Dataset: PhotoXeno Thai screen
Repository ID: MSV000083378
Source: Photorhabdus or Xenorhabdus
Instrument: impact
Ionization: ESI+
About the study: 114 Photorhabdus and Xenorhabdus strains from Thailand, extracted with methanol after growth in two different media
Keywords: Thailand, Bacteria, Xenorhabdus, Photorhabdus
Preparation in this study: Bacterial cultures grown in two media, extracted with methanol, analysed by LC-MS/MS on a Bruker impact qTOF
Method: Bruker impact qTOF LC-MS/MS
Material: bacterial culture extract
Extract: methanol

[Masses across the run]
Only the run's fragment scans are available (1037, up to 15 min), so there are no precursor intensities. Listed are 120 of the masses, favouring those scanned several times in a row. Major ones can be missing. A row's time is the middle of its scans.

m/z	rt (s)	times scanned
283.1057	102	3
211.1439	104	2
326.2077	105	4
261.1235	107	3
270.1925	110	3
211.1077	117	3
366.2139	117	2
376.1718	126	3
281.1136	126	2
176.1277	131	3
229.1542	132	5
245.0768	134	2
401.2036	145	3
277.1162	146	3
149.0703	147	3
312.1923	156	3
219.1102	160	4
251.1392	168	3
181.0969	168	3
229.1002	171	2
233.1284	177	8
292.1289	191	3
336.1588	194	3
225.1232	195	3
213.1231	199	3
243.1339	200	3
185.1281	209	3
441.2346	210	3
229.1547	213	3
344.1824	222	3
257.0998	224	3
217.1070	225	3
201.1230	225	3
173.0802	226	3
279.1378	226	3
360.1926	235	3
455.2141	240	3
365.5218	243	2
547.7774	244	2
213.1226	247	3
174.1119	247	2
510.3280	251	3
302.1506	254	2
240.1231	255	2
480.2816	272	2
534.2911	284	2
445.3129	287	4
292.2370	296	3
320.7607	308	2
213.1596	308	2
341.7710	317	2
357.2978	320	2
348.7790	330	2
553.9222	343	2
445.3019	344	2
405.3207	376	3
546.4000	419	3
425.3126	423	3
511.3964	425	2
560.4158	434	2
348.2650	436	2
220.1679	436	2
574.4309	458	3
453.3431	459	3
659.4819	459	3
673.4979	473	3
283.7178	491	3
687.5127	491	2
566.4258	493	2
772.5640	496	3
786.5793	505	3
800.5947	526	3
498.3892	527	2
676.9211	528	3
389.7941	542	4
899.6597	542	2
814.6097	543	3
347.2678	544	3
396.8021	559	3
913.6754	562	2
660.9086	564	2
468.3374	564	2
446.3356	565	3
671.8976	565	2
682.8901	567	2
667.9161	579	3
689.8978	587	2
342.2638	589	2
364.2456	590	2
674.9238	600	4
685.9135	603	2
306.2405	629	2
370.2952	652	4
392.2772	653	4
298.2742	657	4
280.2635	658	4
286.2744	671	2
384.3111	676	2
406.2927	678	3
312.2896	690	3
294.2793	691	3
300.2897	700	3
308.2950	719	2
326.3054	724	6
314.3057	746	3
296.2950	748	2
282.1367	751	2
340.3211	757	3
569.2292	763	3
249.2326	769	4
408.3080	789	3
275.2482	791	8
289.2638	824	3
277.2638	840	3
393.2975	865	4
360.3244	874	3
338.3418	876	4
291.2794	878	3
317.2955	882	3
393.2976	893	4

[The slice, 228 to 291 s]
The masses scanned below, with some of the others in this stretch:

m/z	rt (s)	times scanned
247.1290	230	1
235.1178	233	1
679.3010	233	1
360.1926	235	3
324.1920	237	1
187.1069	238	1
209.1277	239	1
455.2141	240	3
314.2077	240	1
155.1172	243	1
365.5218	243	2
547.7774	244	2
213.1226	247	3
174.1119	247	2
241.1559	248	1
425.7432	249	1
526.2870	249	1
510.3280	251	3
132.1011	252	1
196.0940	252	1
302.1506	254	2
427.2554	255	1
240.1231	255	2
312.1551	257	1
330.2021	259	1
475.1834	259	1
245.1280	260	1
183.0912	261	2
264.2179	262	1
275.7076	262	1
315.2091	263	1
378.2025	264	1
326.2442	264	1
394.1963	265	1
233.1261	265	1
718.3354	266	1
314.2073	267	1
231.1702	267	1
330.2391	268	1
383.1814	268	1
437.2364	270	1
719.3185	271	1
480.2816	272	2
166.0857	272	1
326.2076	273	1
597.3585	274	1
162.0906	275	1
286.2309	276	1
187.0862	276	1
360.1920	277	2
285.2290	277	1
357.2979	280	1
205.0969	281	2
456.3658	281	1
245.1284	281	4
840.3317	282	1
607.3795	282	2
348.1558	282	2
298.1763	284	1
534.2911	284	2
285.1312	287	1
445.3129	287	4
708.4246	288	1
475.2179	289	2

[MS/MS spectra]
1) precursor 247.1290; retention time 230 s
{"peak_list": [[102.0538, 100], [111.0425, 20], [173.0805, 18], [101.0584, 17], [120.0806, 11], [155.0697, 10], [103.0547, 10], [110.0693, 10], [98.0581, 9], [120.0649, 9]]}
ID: Small ions: 102.0538 C4H8NO2+.

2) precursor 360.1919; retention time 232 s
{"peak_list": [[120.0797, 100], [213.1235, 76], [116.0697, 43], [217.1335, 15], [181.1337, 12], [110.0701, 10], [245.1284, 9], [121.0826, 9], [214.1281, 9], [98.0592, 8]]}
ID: [M+H]+ of C19H25N3O4; probably Phe-Pro-Pro, NC(Cc1ccccc1)C(=O)N1CCCC1C(=O)N1CCCC1C(=O)O or a near isomer. Class: Polypeptides.
Assigned peaks:
98.0592 = C5H8NO+
110.0701 = C5H8N3+
116.0697 = C5H10NO2+
120.0797 = C8H10N+
181.1337 = C10H17N2O+
213.1235 = C10H17N2O3+
217.1335 = C13H17N2O+
245.1284 = C14H17N2O2+

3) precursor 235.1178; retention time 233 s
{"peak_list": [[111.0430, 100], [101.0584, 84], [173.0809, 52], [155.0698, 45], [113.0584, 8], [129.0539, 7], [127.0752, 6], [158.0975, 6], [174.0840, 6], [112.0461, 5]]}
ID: Formula C11H11N3O2 ([M+NH4]+), rings plus double bonds: 8. No structure assigned.
Assigned peaks:
101.0584 = C5H9O2+
111.0430 = C6H7O2+
113.0584 = C6H9O2+
127.0752 = C7H11O2+
173.0809 = C9H9N4+

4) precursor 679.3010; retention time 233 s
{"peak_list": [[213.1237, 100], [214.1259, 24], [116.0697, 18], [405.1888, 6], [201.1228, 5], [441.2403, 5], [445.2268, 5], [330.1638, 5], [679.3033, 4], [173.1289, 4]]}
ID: Ion formula probably C32H44N6NaO9+. Another ion of the same compound would help confirm this.
Assigned peaks:
116.0697 = C5H10NO2+
679.3033 = C32H44N6NaO9+ (precursor)

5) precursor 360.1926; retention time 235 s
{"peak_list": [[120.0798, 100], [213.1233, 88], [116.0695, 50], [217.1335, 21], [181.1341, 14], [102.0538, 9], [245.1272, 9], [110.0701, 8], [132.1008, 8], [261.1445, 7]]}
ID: [M+H]+ of C19H25N3O4; probably Phe-Pro-Pro, NC(Cc1ccccc1)C(=O)N1CCCC1C(=O)N1CCCC1C(=O)O or a near isomer. Class: Polypeptides.
Assigned peaks:
102.0538 = C4H8NO2+
110.0701 = C5H8N3+
116.0695 = C5H10NO2+
120.0798 = C8H10N+
132.1008 = C6H14NO2+
181.1341 = C10H17N2O+
213.1233 = C10H17N2O3+
217.1335 = C13H17N2O+
245.1272 = C14H17N2O2+
261.1445 = C16H21O3+

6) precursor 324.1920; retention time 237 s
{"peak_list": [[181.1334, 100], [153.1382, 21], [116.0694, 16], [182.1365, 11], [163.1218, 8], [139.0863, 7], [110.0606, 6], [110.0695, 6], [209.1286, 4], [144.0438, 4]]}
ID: Small ions: 153.1382 C9H17N2+, 116.0694 C5H10NO2+.

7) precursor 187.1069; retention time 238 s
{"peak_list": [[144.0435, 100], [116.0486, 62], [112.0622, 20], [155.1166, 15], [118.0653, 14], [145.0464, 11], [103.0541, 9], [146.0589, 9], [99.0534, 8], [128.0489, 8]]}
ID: Ion formula probably C8H15N2O3+. May be an in-source fragment. Some main peaks are unassigned, so the spectrum may be mixed.

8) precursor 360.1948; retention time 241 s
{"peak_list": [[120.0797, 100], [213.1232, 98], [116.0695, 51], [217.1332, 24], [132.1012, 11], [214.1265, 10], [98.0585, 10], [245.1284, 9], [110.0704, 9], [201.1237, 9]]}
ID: Small ions: 116.0695 C5H10NO2+.

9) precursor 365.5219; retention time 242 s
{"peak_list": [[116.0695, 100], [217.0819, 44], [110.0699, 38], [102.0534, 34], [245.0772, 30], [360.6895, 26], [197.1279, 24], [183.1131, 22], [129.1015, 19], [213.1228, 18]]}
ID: Small ions: 116.0695 C5H10NO2+, 102.0534 C4H8NO2+.

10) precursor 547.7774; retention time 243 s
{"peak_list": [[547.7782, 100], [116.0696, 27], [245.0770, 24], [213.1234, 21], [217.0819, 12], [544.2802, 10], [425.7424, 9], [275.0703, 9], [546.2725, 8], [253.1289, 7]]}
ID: Small ions: 116.0696 C5H10NO2+.

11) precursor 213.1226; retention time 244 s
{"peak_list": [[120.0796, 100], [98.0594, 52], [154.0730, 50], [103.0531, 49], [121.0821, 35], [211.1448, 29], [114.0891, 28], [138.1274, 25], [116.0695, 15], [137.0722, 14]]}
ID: Ion formula probably C10H17N2O3+.
Assigned peaks:
98.0594 = C5H8NO+
103.0531 = C8H7+
114.0891 = C6H12NO+
116.0695 = C5H10NO2+
120.0796 = C8H10N+
138.1274 = C9H16N+

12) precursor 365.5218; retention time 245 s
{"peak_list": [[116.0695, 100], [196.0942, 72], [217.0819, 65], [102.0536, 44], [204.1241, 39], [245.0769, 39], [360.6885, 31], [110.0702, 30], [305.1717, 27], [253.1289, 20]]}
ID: Small ions: 116.0695 C5H10NO2+, 102.0536 C4H8NO2+.

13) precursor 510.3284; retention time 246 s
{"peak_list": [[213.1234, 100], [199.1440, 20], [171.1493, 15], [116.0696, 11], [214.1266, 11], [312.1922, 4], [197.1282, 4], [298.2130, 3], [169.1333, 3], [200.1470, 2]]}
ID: [M+H]+ of C25H43N5O6; probably CC(C)C(N)C(=O)NC(C(=O)NC(C(=O)N1CCCC1C(=O)N1CCCC1C(=O)O)C(C)C)C(C)C or a near isomer. Class: Polypeptides.
Assigned peaks:
116.0696 = C5H10NO2+
171.1493 = C9H19N2O+
199.1440 = C10H19N2O2+
213.1234 = C10H17N2O3+
312.1922 = C15H26N3O4+

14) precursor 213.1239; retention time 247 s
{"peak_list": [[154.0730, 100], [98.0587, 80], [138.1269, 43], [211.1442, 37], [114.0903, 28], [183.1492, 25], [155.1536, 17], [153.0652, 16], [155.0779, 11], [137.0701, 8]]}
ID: Likely formula C10H16N2O3 ([M+H]+, ion C10H17N2O3+).
Assigned peaks:
98.0587 = C5H8NO+
114.0903 = C6H12NO+
137.0701 = C7H9N2O+
138.1269 = C9H16N+
153.0652 = C7H9N2O2+

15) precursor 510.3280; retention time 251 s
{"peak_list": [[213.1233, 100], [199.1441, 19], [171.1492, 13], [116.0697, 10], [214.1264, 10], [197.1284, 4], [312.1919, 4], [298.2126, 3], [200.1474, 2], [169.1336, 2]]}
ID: [M+H]+ of C25H43N5O6; probably CC(C)C(N)C(=O)NC(C(=O)NC(C(=O)N1CCCC1C(=O)N1CCCC1C(=O)O)C(C)C)C(C)C or a near isomer. Class: Polypeptides.
Assigned peaks:
116.0697 = C5H10NO2+
171.1492 = C9H19N2O+
199.1441 = C10H19N2O2+
213.1233 = C10H17N2O3+

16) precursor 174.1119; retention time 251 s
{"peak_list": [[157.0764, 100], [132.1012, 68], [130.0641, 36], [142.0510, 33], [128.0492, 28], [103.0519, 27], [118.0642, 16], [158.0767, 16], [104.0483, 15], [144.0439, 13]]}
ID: Ion formula probably C8H16NO3+. Some main peaks are unassigned, so the spectrum may be mixed.

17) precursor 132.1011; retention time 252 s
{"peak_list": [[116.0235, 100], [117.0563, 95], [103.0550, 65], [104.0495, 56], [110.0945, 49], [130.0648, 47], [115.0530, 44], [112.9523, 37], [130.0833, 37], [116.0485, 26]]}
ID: Composition C6H14NO2+; not identified further. Some main peaks are unassigned, so the spectrum may be mixed.

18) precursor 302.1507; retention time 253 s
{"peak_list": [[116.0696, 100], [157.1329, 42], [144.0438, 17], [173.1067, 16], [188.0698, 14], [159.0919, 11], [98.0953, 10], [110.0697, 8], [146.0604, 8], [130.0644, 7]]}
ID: Precursor loses C5H7NO3 to 173.1067. Small ions: 116.0696 C5H10NO2+, 98.0953 C6H12N+. Candidate ion formulas, none certain: C13H24N3O3S+, score 0.21.

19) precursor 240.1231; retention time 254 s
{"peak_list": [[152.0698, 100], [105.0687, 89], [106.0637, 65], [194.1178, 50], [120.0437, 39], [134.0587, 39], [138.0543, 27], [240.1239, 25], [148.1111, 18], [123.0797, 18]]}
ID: Ion formula probably C12H18NO4+.
Assigned peaks:
105.0687 = C8H9+
106.0637 = C7H8N+
120.0437 = C7H6NO+
123.0797 = C8H11O+
134.0587 = C8H8NO+
138.0543 = C7H8NO2+
148.1111 = C10H14N+
152.0698 = C8H10NO2+
194.1178 = C11H16NO2+
240.1239 = C12H18NO4+ (precursor)

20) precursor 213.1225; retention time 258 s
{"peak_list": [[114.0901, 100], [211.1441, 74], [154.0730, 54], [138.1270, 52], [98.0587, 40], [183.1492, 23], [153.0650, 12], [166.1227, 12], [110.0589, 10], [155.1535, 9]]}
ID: Composition C10H17N2O3+; not identified further. May be an in-source fragment.
Assigned peaks:
98.0587 = C5H8NO+
110.0589 = C6H8NO+
114.0901 = C6H12NO+
138.1270 = C9H16N+
153.0650 = C7H9N2O2+

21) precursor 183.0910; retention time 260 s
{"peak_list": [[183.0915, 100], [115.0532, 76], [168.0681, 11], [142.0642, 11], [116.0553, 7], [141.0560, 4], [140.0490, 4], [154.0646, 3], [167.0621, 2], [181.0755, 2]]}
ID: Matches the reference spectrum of Harman. Formula C12H10N2, ion [M+H]+, structure Cc1nccc2c1[nH]c1ccccc12. Compound class: Harmala alkaloids.
Assigned peaks:
115.0532 = C9H7+
140.0490 = C10H6N+
142.0642 = C10H8N+
154.0646 = C11H8N+
183.0915 = C12H11N2+ (precursor)

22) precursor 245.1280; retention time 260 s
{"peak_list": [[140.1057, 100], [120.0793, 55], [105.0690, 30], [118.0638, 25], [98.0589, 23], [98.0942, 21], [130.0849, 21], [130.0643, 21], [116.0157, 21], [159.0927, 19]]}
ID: Ion formula probably C14H17N2O2+.
Assigned peaks:
98.0589 = C5H8NO+
98.0942 = C6H12N+
105.0690 = C8H9+
118.0638 = C8H8N+
120.0793 = C8H10N+
130.0643 = C9H8N+
130.0849 = C6H12NO2+
140.1057 = C8H14NO+
159.0927 = C10H11N2+
Structure candidates for C14H16N2O2 [M+H]+, most likely first:
cyclo(L-Phe-D-Pro), O=C1NC(Cc2ccccc2)C(=O)N2CCCC12 (0.25)
not listed (0.75)

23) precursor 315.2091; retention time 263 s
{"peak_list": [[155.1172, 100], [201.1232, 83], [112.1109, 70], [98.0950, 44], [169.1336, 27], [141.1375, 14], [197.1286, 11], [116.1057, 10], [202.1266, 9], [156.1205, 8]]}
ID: Composition C15H28N3O4+; not identified further. Class: Carboxylic acids and derivatives. The selected precursor is its M+1 isotope peak.

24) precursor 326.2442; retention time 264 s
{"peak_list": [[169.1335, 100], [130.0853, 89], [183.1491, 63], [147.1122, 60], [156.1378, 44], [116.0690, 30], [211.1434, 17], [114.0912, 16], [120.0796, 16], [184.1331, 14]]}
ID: Small ions: 116.0690 C5H10NO2+.

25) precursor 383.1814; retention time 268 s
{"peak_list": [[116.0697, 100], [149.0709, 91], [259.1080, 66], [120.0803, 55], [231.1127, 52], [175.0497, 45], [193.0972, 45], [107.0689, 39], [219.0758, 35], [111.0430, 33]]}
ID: Small ions: 116.0697 C5H10NO2+, 107.0689 C4H11O3+.

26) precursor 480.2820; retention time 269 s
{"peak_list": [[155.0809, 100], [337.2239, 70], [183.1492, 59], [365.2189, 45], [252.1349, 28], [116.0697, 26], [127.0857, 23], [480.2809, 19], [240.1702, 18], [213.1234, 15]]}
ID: Tentatively CCC(C)C(NC(=O)C1CCCN1C(=O)CNC(=O)C1CCCN1)C(=O)N1CCCC1C(=O)O or a related isomer (C23H37N5O6, [M+H]+). Class: Polypeptides.
Assigned peaks:
116.0697 = C5H10NO2+
127.0857 = C6H11N2O+
155.0809 = C7H11N2O2+
183.1492 = C10H19N2O+
213.1234 = C10H17N2O3+
240.1702 = C12H22N3O2+
480.2809 = C23H38N5O6+ (precursor)

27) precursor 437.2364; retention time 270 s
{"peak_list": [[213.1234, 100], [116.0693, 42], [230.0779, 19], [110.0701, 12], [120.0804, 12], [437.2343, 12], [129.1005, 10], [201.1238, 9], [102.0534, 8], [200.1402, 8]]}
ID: Small ions: 116.0693 C5H10NO2+, 102.0534 C4H8NO2+.

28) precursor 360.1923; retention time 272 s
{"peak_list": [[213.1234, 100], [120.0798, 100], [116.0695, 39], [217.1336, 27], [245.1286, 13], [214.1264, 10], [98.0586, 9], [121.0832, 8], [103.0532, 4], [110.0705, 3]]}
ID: [M+H]+ of C19H25N3O4; probably Phe-Pro-Pro, NC(Cc1ccccc1)C(=O)N1CCCC1C(=O)N1CCCC1C(=O)O or a near isomer. Class: Polypeptides.
Assigned peaks:
98.0586 = C5H8NO+
116.0695 = C5H10NO2+
120.0798 = C8H10N+
213.1234 = C10H17N2O3+
217.1336 = C13H17N2O+
245.1286 = C14H17N2O2+

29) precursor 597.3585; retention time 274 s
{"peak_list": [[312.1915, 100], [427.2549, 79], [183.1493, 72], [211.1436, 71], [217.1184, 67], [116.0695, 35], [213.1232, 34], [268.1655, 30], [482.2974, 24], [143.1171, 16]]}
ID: Likely formula C28H48N6O8 ([M+H]+, ion C28H49N6O8+). Class: Polypeptides.
Assigned peaks:
116.0695 = C5H10NO2+
143.1171 = C7H15N2O+
183.1493 = C10H19N2O+
211.1436 = C11H19N2O2+
213.1232 = C10H17N2O3+
482.2974 = C23H40N5O6+

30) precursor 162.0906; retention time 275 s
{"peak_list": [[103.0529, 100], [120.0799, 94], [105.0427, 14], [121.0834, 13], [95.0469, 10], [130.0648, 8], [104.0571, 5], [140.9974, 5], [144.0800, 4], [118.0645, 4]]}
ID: Composition C10H12NO+; not identified further.
Assigned peaks:
95.0469 = C6H7O+
103.0529 = C8H7+
118.0645 = C8H8N+
120.0799 = C8H10N+
130.0648 = C9H8N+
144.0800 = C10H10N+

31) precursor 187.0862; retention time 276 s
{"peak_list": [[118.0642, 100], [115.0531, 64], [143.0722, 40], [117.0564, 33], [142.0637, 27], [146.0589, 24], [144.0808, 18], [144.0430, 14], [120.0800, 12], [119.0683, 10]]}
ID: Composition C11H11N2O+; not identified further.
Assigned peaks:
115.0531 = C9H7+
118.0642 = C8H8N+
120.0800 = C8H10N+
142.0637 = C10H8N+
144.0430 = C9H6NO+
144.0808 = C10H10N+
146.0589 = C9H8NO+

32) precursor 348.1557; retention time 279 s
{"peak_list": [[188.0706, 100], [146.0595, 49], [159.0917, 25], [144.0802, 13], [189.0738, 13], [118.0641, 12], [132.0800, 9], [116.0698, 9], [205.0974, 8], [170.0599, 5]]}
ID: Likely formula C17H21N3O5 ([M+H]+, ion C17H22N3O5+). Class: Carboxylic acids and derivatives.
Assigned peaks:
116.0698 = C5H10NO2+
118.0641 = C8H8N+
132.0800 = C9H10N+
144.0802 = C10H10N+
146.0595 = C9H8NO+
159.0917 = C10H11N2+
170.0599 = C11H8NO+
188.0706 = C11H10NO2+
205.0974 = C11H13N2O2+

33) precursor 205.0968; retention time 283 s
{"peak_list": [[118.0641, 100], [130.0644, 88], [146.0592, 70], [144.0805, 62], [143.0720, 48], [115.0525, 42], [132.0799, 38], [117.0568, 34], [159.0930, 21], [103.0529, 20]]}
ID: Formula C11H12N2O2, ion [M+H]+. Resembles Tryptophan (C(=O)(O)C(N)Cc1c[nH]c2ccccc12) but not peak for peak; possibly an isomer. Class: Indoles and derivatives.
Assigned peaks:
115.0525 = C9H7+
118.0641 = C8H8N+
130.0644 = C9H8N+
132.0799 = C9H10N+
144.0805 = C10H10N+
146.0592 = C9H8NO+

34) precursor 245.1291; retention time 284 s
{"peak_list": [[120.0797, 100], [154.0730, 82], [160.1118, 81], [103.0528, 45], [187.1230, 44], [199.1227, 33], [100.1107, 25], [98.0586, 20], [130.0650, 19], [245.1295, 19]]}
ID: Tentatively cyclo(L-Phe-D-Pro), O=C1NC(Cc2ccccc2)C(=O)N2CCCC12 or a related isomer (C14H16N2O2, [M+H]+). Class: Carboxylic acids and derivatives.
Assigned peaks:
98.0586 = C5H8NO+
103.0528 = C8H7+
120.0797 = C8H10N+
130.0650 = C9H8N+
160.1118 = C11H14N+
187.1230 = C12H15N2+
199.1227 = C13H15N2+
245.1295 = C14H17N2O2+ (precursor)

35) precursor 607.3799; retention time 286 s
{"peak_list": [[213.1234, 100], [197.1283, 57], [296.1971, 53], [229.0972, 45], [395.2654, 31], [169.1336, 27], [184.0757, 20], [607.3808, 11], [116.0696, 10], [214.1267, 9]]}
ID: Tentatively CC(C)C(NC(=O)C1CCCN1)C(=O)NC(C(=O)NC(C(=O)N1CCCC1C(=O)N1CCCC1C(=O)O)C(C)C)C(C)C or a related isomer (C30H50N6O7, [M+H]+). Class: Polypeptides.
Assigned peaks:
116.0696 = C5H10NO2+
169.1336 = C9H17N2O+
184.0757 = C12H10NO+
197.1283 = C10H17N2O2+
213.1234 = C10H17N2O3+
607.3808 = C30H51N6O7+ (precursor)

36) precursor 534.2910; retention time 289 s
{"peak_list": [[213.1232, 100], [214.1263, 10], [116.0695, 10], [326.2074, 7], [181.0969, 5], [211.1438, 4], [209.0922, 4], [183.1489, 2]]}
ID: Likely formula C26H39N5O7 ([M+H]+, ion C26H40N5O7+).
Assigned peaks:
116.0695 = C5H10NO2+
181.0969 = C9H13N2O2+
213.1232 = C10H17N2O3+

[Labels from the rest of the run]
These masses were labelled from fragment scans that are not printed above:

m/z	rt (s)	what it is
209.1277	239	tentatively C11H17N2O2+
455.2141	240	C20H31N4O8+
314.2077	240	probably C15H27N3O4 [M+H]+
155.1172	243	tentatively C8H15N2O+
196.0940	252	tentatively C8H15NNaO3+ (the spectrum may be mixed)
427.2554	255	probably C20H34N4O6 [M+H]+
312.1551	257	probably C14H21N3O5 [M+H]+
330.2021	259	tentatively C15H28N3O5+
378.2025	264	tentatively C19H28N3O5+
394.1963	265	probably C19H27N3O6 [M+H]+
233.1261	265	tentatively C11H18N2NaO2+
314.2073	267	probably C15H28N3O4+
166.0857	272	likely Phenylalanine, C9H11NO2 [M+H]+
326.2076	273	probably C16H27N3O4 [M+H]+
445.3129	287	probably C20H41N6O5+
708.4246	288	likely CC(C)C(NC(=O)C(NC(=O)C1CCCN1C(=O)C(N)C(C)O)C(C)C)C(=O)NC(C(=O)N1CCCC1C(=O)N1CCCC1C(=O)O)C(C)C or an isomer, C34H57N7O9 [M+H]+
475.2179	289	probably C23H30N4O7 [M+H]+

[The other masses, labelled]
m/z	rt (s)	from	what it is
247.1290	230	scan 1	no label
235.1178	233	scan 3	probably C11H11N3O2 [M+NH4]+
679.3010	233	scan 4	tentatively C32H44N6NaO9+
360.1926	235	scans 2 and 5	likely Phe-Pro-Pro or an isomer, C19H25N3O4 [M+H]+
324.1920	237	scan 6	no label
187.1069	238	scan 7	tentatively C8H15N2O3+ (the spectrum may be mixed)
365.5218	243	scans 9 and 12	no label
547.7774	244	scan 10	no label
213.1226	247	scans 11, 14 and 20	probably C10H16N2O3 [M+H]+
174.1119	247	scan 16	tentatively C8H16NO3+ (the spectrum may be mixed)
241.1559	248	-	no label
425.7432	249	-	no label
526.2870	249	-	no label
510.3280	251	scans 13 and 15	likely CC(C)C(N)C(=O)NC(C(=O)NC(C(=O)N1CCCC1C(=O)N1CCCC1C(=O)O)C(C)C)C(C)C or an isomer, C25H43N5O6 [M+H]+
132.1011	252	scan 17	probably C6H14NO2+ (the spectrum may be mixed)
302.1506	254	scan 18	no label
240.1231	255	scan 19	tentatively C12H18NO4+
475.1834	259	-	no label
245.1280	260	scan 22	tentatively C14H17N2O2+
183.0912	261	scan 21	putatively Harman, C12H10N2 [M+H]+
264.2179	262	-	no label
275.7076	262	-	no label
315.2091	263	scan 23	perhaps an isotope peak of C15H28N3O4+
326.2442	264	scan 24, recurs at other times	no label (perhaps background, or a peak's tail)
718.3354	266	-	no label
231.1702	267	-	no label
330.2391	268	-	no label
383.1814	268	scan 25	no label
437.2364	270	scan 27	no label
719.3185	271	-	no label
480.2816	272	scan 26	tentatively CCC(C)C(NC(=O)C1CCCN1C(=O)CNC(=O)C1CCCN1)C(=O)N1CCCC1C(=O)O or an isomer, C23H37N5O6 [M+H]+
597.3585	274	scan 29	probably C28H48N6O8 [M+H]+
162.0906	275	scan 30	C10H12NO+
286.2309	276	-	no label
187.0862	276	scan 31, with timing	probably [M+H-H2O]+ of the molecule that gives 205.0969 (tentatively Tryptophan or an isomer)
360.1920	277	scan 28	likely Phe-Pro-Pro or an isomer, C19H25N3O4 [M+H]+
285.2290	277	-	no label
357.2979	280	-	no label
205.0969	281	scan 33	tentatively Tryptophan or an isomer, C11H12N2O2 [M+H]+
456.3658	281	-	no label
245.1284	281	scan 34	tentatively cyclo(L-Phe-D-Pro) or an isomer, C14H16N2O2 [M+H]+
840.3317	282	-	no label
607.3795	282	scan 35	tentatively CC(C)C(NC(=O)C1CCCN1)C(=O)NC(C(=O)NC(C(=O)N1CCCC1C(=O)N1CCCC1C(=O)O)C(C)C)C(C)C or an isomer, C30H50N6O7 [M+H]+
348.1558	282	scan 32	probably C17H21N3O5 [M+H]+
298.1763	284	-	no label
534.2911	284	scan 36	probably C26H39N5O7 [M+H]+
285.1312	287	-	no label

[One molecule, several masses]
- At 281 s, 2 masses probably come from one molecule, tentatively Tryptophan or an isomer (C11H12N2O2): 205.0969 [M+H]+ and 187.0862 [M+H-H2O]+.